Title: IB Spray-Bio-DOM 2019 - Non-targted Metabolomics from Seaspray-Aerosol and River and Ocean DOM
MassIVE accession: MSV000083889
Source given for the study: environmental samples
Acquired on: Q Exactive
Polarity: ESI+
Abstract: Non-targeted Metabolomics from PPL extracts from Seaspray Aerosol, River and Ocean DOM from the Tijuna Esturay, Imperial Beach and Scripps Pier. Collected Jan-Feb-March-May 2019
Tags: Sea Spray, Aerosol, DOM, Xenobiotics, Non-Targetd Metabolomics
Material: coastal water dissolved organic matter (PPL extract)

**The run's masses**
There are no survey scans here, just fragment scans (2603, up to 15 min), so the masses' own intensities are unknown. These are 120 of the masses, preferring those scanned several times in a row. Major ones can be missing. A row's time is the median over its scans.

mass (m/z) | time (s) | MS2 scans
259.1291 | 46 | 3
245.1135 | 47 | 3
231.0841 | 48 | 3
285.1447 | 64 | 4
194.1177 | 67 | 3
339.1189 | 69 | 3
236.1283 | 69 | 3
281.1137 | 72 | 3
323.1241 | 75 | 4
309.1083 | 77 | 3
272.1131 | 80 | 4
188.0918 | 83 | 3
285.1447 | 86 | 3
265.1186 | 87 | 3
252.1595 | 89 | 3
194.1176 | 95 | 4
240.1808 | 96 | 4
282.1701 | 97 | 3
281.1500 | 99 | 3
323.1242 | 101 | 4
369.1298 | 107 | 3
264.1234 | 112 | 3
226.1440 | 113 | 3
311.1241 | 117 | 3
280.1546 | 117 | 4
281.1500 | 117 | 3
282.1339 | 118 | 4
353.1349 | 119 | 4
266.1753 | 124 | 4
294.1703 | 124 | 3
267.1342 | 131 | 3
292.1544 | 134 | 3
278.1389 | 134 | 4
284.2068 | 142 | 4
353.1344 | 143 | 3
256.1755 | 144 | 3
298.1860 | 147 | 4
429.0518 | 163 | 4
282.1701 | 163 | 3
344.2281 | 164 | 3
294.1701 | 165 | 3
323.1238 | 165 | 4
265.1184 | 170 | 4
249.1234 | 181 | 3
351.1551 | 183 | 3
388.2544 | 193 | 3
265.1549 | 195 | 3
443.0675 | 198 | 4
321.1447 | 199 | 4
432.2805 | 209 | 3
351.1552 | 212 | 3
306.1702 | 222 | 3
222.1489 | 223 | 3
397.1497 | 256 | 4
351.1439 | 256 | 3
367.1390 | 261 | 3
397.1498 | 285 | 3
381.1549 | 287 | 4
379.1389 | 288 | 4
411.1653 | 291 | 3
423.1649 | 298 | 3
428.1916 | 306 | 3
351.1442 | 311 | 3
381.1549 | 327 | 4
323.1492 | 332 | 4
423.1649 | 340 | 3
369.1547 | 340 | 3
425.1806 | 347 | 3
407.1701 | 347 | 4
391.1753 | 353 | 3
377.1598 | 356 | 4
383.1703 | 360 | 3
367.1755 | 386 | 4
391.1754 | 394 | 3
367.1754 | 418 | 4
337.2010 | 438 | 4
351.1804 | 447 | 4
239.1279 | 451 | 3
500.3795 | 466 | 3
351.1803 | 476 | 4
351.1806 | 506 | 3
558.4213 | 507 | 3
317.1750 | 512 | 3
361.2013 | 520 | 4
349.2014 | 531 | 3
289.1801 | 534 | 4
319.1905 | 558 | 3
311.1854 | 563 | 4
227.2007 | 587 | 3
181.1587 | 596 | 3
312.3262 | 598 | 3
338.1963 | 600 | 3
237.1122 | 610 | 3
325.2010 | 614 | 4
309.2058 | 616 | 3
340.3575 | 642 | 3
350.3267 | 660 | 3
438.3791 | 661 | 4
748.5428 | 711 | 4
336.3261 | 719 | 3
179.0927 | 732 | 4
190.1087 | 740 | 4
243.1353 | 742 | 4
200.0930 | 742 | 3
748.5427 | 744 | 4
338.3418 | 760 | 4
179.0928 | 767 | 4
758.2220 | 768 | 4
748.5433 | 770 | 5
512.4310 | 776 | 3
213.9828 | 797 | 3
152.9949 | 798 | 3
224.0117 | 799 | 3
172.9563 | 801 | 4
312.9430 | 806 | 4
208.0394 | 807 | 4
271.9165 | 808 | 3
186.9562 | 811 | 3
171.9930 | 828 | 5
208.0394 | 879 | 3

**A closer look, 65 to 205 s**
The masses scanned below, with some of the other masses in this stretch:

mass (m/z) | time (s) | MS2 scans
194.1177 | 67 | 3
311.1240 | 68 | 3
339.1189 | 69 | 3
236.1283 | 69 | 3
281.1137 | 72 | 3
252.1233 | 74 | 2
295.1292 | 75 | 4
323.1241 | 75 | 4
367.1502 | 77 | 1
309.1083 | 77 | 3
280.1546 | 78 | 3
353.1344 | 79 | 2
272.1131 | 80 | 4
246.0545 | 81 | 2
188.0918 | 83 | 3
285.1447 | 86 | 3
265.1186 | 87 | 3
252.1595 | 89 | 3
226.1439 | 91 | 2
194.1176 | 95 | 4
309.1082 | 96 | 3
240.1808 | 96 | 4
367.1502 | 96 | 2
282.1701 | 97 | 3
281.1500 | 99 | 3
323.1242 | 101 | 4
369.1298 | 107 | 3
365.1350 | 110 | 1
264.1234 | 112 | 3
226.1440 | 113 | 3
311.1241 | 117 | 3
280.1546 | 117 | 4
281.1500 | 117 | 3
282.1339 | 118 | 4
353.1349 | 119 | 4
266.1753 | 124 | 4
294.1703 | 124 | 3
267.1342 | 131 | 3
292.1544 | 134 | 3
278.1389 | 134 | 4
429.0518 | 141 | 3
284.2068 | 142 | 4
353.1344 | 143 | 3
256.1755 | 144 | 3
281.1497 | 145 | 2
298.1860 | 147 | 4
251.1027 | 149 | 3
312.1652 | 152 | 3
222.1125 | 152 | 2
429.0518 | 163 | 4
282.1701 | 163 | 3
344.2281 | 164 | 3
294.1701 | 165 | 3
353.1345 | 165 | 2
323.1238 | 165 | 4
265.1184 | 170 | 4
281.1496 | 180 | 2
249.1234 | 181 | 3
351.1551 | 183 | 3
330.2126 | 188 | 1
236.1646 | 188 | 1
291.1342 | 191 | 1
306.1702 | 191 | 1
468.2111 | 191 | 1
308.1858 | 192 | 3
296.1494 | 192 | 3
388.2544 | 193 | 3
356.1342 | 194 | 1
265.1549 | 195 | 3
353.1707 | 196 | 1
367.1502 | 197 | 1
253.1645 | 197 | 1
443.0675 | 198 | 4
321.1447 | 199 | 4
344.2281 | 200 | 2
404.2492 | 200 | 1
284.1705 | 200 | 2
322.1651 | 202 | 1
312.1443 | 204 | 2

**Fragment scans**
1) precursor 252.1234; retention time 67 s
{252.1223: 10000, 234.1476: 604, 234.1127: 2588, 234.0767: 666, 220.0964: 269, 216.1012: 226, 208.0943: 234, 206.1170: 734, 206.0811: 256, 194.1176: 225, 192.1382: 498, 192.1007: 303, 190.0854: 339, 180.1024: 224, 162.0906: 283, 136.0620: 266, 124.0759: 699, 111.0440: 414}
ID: C13H18NO4+; most likely C13H17NO4 as [M+H]+. No structure assigned.
Annotated peaks:
- 252.1223 = C13H18NO4+ precursor
- 234.1127 = C13H16NO3+
- 220.0964 = C12H14NO3+
- 216.1012 = C13H14NO2+
- 206.1170 = C12H16NO2+
- 206.0811 = C11H12NO3+
- 194.1176 = C11H16NO2+
- 190.0854 = C11H12NO2+
- 180.1024 = C10H14NO2+
- 162.0906 = C10H12NO+
- 124.0759 = C7H10NO+
- 111.0440 = C6H7O2+

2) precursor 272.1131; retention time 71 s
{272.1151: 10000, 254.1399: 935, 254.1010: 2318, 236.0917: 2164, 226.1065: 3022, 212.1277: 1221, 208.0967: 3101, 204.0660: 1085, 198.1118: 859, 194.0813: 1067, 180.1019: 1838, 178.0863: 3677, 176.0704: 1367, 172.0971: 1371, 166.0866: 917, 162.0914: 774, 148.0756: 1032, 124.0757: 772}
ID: Neutral losses: 2 H2O to 236.0917, CH2O2 to 226.1065, CH2O2 + H2O to 208.0967, C2H2O3 to 198.1118. Small ions: 172.0971 C8H14NO3+, 166.0866 C9H12NO2+, 124.0757 C7H10NO+.

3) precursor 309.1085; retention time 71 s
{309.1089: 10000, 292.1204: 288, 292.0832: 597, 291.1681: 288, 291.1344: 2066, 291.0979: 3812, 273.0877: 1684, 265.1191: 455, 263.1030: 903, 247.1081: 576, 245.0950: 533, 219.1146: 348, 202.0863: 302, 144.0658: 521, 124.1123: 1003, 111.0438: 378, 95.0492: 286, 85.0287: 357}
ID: C14H17N2O6+; most likely C14H16N2O6 as [M+H]+. No structure assigned.
Annotated peaks:
- 309.1089 = C14H17N2O6+ precursor
- 291.0979 = C14H15N2O5+
- 273.0877 = C14H13N2O4+
- 265.1191 = C13H17N2O4+
- 263.1030 = C13H15N2O4+
- 247.1081 = C13H15N2O3+
- 202.0863 = C12H12NO2+
- 144.0658 = C6H10NO3+
- 124.1123 = C8H14N+
- 111.0438 = C6H7O2+
- 95.0492 = C6H7O+
- 85.0287 = C4H5O2+

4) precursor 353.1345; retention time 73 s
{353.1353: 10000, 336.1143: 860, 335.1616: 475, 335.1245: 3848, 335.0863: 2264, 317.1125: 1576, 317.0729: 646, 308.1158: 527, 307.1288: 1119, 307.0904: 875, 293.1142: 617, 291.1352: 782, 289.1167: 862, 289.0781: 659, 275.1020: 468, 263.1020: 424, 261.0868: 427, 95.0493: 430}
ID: Ion formula probably C16H21N2O7+.
Annotated peaks:
- 353.1353 = C16H21N2O7+ precursor
- 335.1245 = C16H19N2O6+
- 317.1125 = C16H17N2O5+
- 307.1288 = C15H19N2O5+
- 293.1142 = C14H17N2O5+
- 289.1167 = C12H19NO7+•
- 275.1020 = C14H15N2O4+
- 263.1020 = C13H15N2O4+
- 261.0868 = C13H13N2O4+
- 95.0493 = C6H7O+

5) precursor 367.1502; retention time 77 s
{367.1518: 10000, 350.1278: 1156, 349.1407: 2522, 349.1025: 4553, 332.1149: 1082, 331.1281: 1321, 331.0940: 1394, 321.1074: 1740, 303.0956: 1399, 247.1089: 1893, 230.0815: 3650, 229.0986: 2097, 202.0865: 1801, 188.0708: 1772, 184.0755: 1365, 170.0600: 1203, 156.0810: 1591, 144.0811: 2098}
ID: The ion is C17H23N2O7+.
Annotated peaks:
- 367.1518 = C17H23N2O7+ precursor
- 331.1281 = C17H19N2O5+
- 321.1074 = C15H17N2O6+
- 230.0815 = C13H12NO3+
- 202.0865 = C12H12NO2+
- 188.0708 = C11H10NO2+
- 184.0755 = C12H10NO+
- 170.0600 = C11H8NO+
- 156.0810 = C11H10N+
- 144.0811 = C10H10N+

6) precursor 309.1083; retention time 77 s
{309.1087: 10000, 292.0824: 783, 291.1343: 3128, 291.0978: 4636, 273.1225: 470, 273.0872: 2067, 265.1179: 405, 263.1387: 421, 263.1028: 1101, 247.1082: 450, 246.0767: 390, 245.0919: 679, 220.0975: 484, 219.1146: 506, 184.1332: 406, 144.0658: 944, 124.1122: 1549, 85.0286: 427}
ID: C14H17N2O6+; most likely C14H16N2O6 as [M+H]+. No structure assigned.
Annotated peaks:
- 309.1087 = C14H17N2O6+ precursor
- 292.0824 = C14H14NO6+
- 291.0978 = C14H15N2O5+
- 273.0872 = C14H13N2O4+
- 265.1179 = C13H17N2O4+
- 263.1028 = C13H15N2O4+
- 247.1082 = C13H15N2O3+
- 246.0767 = C13H12NO4+
- 245.0919 = C13H13N2O3+
- 220.0975 = C12H14NO3+
- 144.0658 = C6H10NO3+
- 124.1122 = C8H14N+
- 85.0286 = C4H5O2+

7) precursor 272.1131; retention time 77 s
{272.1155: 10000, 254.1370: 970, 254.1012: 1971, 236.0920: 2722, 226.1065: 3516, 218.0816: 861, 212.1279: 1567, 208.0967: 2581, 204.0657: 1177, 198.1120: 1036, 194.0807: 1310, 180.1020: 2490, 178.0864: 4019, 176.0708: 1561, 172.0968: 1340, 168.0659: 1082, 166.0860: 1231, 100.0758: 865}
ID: Neutral losses: 2 H2O to 236.0920, 3 H2O to 218.0816, CH2O2 + H2O to 208.0967, C2H2O3 to 198.1120. Small ions: 172.0968 C8H14NO3+, 168.0659 C8H10NO3+, 100.0758 C5H10NO+.

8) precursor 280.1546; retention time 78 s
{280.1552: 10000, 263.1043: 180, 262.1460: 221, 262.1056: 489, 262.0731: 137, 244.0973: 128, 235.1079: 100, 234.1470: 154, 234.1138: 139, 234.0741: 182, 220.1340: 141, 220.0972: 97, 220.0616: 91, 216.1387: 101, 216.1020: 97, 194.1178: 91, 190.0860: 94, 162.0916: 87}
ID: Ion formula probably C15H22NO4+.

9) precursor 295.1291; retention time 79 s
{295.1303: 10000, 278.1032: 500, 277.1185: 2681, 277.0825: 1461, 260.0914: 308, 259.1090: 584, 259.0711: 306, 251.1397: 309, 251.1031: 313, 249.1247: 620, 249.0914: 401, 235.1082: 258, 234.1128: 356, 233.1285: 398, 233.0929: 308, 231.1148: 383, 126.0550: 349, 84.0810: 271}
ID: The ion is C14H19N2O5+. A better scan would help confirm this.
Annotated peaks:
- 295.1303 = C14H19N2O5+ precursor
- 278.1032 = C14H16NO5+
- 277.1185 = C14H17N2O4+
- 260.0914 = C14H14NO4+
- 251.1397 = C13H19N2O3+
- 251.1031 = C12H15N2O4+
- 235.1082 = C12H15N2O3+
- 234.1128 = C13H16NO3+
- 233.1285 = C13H17N2O2+
- 233.0929 = C12H13N2O3+
- 126.0550 = C6H8NO2+
- 84.0810 = C5H10N+

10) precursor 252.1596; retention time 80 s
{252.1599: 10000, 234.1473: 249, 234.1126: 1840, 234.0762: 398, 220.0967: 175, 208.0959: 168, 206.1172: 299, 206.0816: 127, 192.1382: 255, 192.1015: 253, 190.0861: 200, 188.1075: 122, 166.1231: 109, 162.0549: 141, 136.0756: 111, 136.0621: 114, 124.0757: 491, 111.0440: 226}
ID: Ion formula probably C14H22NO3+.

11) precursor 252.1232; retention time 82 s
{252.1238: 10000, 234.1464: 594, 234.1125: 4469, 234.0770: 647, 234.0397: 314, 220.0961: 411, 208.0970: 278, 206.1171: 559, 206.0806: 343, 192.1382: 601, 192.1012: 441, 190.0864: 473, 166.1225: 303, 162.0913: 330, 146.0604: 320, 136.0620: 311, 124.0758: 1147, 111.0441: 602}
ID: The ion is C13H18NO4+. A better scan would help confirm this.
Annotated peaks:
- 252.1238 = C13H18NO4+ precursor
- 234.1125 = C13H16NO3+
- 220.0961 = C12H14NO3+
- 208.0970 = C11H14NO3+
- 206.1171 = C12H16NO2+
- 206.0806 = C11H12NO3+
- 192.1012 = C11H14NO2+
- 190.0864 = C11H12NO2+
- 166.1225 = C10H16NO+
- 162.0913 = C10H12NO+
- 146.0604 = C9H8NO+
- 124.0758 = C7H10NO+
- 111.0441 = C6H7O2+

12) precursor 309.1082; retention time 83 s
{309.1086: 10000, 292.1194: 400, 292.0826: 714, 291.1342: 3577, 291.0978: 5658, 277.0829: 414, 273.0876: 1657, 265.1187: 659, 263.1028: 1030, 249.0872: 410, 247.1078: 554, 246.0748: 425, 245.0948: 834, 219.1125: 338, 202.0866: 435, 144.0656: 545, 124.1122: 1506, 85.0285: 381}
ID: C14H17N2O6+; most likely C14H16N2O6 as [M+H]+. No structure assigned.
Annotated peaks:
- 309.1086 = C14H17N2O6+ precursor
- 292.0826 = C14H14NO6+
- 291.0978 = C14H15N2O5+
- 277.0829 = C13H13N2O5+
- 273.0876 = C14H13N2O4+
- 265.1187 = C13H17N2O4+
- 263.1028 = C13H15N2O4+
- 249.0872 = C12H13N2O4+
- 247.1078 = C13H15N2O3+
- 219.1125 = C12H15N2O2+
- 202.0866 = C12H12NO2+
- 144.0656 = C6H10NO3+
- 124.1122 = C8H14N+
- 85.0285 = C4H5O2+

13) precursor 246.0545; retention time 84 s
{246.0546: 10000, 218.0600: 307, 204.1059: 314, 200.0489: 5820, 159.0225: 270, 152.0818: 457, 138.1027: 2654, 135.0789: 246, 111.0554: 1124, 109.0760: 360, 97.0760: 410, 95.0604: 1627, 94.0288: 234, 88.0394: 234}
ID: Ion formula probably C8H12N3O4S+. A better scan would help confirm this.
Annotated peaks:
- 246.0546 = C8H12N3O4S+ precursor
- 218.0600 = C7H12N3O3S+
- 200.0489 = C7H10N3O2S+
- 159.0225 = C5H7N2O2S+
- 152.0818 = C7H10N3O+
- 138.1027 = C7H12N3+
- 111.0554 = C5H7N2O+
- 109.0760 = C6H9N2+
- 97.0760 = C5H9N2+
- 95.0604 = C5H7N2+
- 94.0288 = C5H4NO+
- 88.0394 = C3H6NO2+

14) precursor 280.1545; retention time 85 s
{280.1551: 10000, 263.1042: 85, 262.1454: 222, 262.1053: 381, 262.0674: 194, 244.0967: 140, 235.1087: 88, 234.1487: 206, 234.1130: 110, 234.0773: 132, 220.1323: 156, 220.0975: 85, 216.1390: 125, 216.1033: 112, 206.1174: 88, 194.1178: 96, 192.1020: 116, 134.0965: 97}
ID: The ion is C15H22NO4+.
Annotated peaks:
- 280.1551 = C15H22NO4+ precursor
- 234.1487 = C14H20NO2+
- 234.1130 = C13H16NO3+
- 220.1323 = C13H18NO2+
- 220.0975 = C12H14NO3+
- 216.1390 = C14H18NO+
- 206.1174 = C12H16NO2+
- 194.1178 = C11H16NO2+
- 192.1020 = C11H14NO2+
- 134.0965 = C9H12N+

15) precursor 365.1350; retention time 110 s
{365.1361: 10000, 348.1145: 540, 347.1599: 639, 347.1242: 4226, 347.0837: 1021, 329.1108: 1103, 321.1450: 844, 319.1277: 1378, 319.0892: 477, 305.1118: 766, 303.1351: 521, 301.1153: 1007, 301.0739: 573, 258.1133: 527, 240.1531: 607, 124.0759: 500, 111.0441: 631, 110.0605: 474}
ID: Neutral losses: H2O to 347.1242, CO2 to 321.1450. Small ions: 124.0759 C7H10NO+, 111.0441 C6H7O2+, 110.0605 C6H8NO+.

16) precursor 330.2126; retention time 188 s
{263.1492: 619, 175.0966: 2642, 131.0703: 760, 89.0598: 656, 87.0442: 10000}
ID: Ion formula probably C13H32NO8+. This ion alone may not settle the call.
Annotated peaks:
- 263.1492 = C12H23O6+
- 175.0966 = C8H15O4+
- 131.0703 = C6H11O3+
- 89.0598 = C4H9O2+
- 87.0442 = C4H7O2+

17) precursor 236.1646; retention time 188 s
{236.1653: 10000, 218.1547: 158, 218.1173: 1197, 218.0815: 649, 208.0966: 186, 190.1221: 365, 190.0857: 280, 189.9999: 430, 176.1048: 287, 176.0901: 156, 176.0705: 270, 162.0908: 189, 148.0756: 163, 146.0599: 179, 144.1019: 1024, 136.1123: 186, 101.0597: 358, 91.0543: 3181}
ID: C14H22NO2+; most likely C14H21NO2 as [M+H]+. No structure assigned.
Chance of each structure for C14H21NO2 [M+H]+:
- 5-(1-phenylpropan-2-ylamino)pentanoic acid, CC(Cc1ccccc1)NCCCCC(=O)O, p=0.18
- 3-methyl-2-(1-phenylpropan-2-ylamino)butanoic acid, CC(Cc1ccccc1)NC(C(=O)O)C(C)C, p=0.04
- none of these, p=0.78
Annotated peaks:
- 236.1653 = C14H22NO2+ precursor
- 218.1547 = C14H20NO+
- 190.1221 = C12H16NO+
- 162.0908 = C10H12NO+
- 148.0756 = C9H10NO+
- 144.1019 = C7H14NO2+
- 136.1123 = C9H14N+
- 101.0597 = C5H9O2+
- 91.0543 = C7H7+

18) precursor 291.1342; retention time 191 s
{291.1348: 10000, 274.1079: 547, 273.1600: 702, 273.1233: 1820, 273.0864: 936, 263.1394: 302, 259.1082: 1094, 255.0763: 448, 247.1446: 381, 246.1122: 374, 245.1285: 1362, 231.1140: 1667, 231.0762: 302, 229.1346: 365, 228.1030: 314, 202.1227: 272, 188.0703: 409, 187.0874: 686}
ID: C15H19N2O4+; most likely C15H18N2O4 as [M+H]+. No structure assigned.
Annotated peaks:
- 291.1348 = C15H19N2O4+ precursor
- 274.1079 = C15H16NO4+
- 273.1233 = C15H17N2O3+
- 263.1394 = C14H19N2O3+
- 259.1082 = C14H15N2O3+
- 247.1446 = C14H19N2O2+
- 246.1122 = C14H16NO3+
- 245.1285 = C14H17N2O2+
- 231.0762 = C12H11N2O3+
- 229.1346 = C14H17N2O+
- 228.1030 = C14H14NO2+
- 202.1227 = C13H16NO+
- 188.0703 = C11H10NO2+
- 187.0874 = C11H11N2O+

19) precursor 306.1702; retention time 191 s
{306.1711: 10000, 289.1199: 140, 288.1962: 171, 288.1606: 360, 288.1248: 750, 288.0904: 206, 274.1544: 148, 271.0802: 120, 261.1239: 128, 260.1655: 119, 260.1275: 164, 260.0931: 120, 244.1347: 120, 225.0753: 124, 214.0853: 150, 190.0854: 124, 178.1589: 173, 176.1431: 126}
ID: Ion formula probably C17H24NO4+.

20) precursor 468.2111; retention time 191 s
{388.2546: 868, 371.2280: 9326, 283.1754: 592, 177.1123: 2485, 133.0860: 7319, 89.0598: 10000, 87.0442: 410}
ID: Tentatively O=S(=O)(O)OCCOCCOCCOCCOCCOCCOCCOCCO (C16H34O12S, [M+NH4]+). Class: Organic sulfuric acids and derivatives.
Chance of each structure for C16H34O12S [M+NH4]+:
- O=S(=O)(O)OCCOCCOCCOCCOCCOCCOCCOCCO, p=0.66
- none of these, p=0.34
Annotated peaks:
- 371.2280 = C16H35O9+
- 283.1754 = C12H27O7+
- 177.1123 = C8H17O4+
- 133.0860 = C6H13O3+
- 89.0598 = C4H9O2+
- 87.0442 = C4H7O2+

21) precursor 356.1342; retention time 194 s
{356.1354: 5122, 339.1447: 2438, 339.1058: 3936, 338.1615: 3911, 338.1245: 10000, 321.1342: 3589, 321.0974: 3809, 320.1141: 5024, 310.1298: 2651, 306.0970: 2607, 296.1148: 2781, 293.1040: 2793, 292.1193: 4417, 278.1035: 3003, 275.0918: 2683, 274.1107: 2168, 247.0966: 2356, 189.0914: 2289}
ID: Ion formula probably C16H22NO8+.

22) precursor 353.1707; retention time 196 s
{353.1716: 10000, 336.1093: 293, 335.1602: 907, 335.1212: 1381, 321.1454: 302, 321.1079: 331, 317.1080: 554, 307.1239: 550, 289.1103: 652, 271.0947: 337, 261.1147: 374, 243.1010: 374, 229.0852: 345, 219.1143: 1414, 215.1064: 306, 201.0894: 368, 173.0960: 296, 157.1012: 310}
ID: Neutral losses: H2O to 335.1602, CH4O to 321.1454. Small ions: 157.1012 C12H13+.

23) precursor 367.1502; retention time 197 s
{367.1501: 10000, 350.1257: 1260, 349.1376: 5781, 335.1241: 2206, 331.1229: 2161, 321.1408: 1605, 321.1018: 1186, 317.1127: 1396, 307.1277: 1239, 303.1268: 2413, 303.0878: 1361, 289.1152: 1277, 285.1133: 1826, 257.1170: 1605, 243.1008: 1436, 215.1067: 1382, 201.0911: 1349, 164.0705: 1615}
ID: The ion is C17H23N2O7+. This ion alone may not settle the call.
Annotated peaks:
- 367.1501 = C17H23N2O7+ precursor
- 335.1241 = C16H19N2O6+
- 317.1127 = C16H17N2O5+
- 289.1152 = C12H19NO7+•
- 257.1170 = C16H17O3+
- 243.1008 = C15H15O3+
- 215.1067 = C14H15O2+
- 201.0911 = C13H13O2+
- 164.0705 = C9H10NO2+

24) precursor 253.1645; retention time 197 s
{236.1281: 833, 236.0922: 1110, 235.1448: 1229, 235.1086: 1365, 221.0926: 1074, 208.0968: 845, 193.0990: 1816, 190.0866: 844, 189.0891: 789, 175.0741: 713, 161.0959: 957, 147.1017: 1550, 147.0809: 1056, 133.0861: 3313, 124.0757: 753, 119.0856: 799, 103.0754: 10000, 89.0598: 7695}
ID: Formula candidates: C11H25O6+ 0.30. Small ions: 147.1017 C7H15O3+, 133.0861 C6H13O3+, 124.0757 C7H10NO+, 103.0754 C5H11O2+, 89.0598 C4H9O2+. Commonly read as 133.0861 (polyethylene glycol unit), 89.0598 (polyethylene glycol unit), though other structures fit.

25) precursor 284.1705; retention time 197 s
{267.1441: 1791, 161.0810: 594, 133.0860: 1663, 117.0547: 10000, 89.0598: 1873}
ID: Tentatively COC(=O)COCCOCCOCCOCCO (C11H22O7, [M+NH4]+).
Chance of each structure for C11H22O7 [M+NH4]+:
- COC(=O)COCCOCCOCCOCCO, p=0.69
- none of these, p=0.31
Annotated peaks:
- 267.1441 = C11H23O7+
- 133.0860 = C6H13O3+
- 117.0547 = C5H9O3+
- 89.0598 = C4H9O2+

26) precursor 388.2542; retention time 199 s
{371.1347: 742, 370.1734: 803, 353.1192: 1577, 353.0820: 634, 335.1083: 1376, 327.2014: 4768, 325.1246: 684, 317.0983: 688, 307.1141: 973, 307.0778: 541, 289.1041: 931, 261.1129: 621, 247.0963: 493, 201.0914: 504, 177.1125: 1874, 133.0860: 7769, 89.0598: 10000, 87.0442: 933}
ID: Likely Octaethylene glycol, OCCOCCOCCOCCOCCOCCOCCOCCO (C16H34O9, [M+NH4]+).
Chance of each structure for C16H34O9 [M+NH4]+:
- Octaethylene glycol, OCCOCCOCCOCCOCCOCCOCCOCCO, p=0.83
- none of these, p=0.17
Annotated peaks:
- 327.2014 = C14H31O8+
- 201.0914 = C13H13O2+
- 177.1125 = C8H17O4+
- 133.0860 = C6H13O3+
- 89.0598 = C4H9O2+
- 87.0442 = C4H7O2+

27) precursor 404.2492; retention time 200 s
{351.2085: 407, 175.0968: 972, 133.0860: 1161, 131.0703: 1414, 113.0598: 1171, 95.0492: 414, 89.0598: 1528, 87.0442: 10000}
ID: Ion formula probably C16H38NO10+. This ion alone may not settle the call.
Annotated peaks:
- 175.0968 = C8H15O4+
- 133.0860 = C6H13O3+
- 131.0703 = C6H11O3+
- 113.0598 = C6H9O2+
- 95.0492 = C6H7O+
- 89.0598 = C4H9O2+
- 87.0442 = C4H7O2+

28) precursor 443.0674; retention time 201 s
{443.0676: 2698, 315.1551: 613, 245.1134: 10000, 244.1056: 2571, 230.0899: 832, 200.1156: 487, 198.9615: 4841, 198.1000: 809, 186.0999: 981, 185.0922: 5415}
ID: Formula candidates: C18H20ClN2O7S+ 0.40.

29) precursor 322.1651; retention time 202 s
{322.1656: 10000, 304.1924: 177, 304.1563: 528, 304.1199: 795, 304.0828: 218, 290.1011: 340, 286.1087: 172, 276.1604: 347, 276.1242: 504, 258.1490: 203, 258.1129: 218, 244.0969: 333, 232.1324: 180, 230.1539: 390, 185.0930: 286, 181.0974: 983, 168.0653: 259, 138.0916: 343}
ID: The ion is C17H24NO5+. A better scan would help confirm this.

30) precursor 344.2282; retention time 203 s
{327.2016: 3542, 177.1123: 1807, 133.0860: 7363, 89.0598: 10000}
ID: Tentatively heptaethylene glycol, OCCOCCOCCOCCOCCOCCOCCO (C14H30O8, [M+NH4]+).
Chance of each structure for C14H30O8 [M+NH4]+:
- heptaethylene glycol, OCCOCCOCCOCCOCCOCCOCCO, p=0.56
- none of these, p=0.44
Annotated peaks:
- 327.2016 = C14H31O8+
- 177.1123 = C8H17O4+
- 133.0860 = C6H13O3+
- 89.0598 = C4H9O2+

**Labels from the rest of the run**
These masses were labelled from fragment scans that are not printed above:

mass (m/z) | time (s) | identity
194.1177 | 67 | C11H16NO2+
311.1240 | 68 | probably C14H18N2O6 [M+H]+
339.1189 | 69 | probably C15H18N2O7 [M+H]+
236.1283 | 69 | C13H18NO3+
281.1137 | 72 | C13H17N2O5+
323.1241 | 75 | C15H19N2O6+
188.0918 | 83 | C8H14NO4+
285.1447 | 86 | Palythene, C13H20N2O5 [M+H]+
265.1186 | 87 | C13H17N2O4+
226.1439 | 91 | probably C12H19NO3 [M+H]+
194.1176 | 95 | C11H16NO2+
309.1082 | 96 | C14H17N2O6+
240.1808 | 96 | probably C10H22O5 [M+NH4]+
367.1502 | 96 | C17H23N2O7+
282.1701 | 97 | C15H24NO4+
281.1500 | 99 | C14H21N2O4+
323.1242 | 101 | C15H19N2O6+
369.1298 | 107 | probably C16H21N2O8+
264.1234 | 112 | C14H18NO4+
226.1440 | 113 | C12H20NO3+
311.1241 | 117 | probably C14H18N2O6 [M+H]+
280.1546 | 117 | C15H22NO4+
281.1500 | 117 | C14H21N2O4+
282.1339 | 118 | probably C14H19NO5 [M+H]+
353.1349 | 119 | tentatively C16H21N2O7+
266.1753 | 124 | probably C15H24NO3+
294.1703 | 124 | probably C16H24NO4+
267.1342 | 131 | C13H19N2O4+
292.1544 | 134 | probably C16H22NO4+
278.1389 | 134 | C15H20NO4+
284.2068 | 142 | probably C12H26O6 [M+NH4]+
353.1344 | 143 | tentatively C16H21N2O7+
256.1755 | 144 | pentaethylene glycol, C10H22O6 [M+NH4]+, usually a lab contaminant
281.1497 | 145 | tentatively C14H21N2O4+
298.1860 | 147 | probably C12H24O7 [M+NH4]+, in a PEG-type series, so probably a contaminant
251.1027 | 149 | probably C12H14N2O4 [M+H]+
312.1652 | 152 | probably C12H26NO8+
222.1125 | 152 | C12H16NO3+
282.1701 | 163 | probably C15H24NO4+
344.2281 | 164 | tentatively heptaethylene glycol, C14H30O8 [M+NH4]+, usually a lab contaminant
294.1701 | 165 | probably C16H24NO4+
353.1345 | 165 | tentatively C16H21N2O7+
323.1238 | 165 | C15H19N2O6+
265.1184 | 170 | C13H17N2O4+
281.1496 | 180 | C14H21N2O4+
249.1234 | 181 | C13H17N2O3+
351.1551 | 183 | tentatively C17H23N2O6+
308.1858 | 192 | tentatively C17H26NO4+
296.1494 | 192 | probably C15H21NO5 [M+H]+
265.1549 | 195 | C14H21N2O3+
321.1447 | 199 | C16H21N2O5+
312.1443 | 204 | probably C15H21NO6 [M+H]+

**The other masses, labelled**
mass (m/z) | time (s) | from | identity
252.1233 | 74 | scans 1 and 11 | probably C13H17NO4 [M+H]+
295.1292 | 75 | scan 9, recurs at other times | probably C14H19N2O5+ (perhaps background, or a peak's tail)
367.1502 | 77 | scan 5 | C17H23N2O7+
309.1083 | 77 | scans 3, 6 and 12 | probably C14H16N2O6 [M+H]+
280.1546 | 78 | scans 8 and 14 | tentatively C15H22NO4+
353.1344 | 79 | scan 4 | tentatively C16H21N2O7+
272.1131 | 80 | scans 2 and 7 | no label
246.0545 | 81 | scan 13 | tentatively C8H12N3O4S+
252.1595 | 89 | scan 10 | tentatively C14H22NO3+
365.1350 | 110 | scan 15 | no label
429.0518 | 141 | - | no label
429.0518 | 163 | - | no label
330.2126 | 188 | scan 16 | tentatively C13H32NO8+
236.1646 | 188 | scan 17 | probably C14H21NO2 [M+H]+
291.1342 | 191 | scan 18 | probably C15H18N2O4 [M+H]+
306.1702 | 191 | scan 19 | tentatively C17H24NO4+
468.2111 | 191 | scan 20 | tentatively O=S(=O)(O)OCCOCCOCCOCCOCCOCCOCCOCCO, C16H34O12S [M+NH4]+, usually a lab contaminant
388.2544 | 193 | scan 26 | likely Octaethylene glycol, C16H34O9 [M+NH4]+, usually a lab contaminant
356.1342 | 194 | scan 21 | tentatively C16H22NO8+
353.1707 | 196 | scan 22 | no label
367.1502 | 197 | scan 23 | probably C17H23N2O7+
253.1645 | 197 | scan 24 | no label
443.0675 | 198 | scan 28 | no label
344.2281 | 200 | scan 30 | tentatively heptaethylene glycol, C14H30O8 [M+NH4]+, usually a lab contaminant
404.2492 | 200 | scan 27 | tentatively C16H38NO10+, in a PEG-type series, so probably a contaminant
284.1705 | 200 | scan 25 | tentatively COC(=O)COCCOCCOCCOCCO, C11H22O7 [M+NH4]+, usually a lab contaminant
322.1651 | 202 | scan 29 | probably C17H24NO5+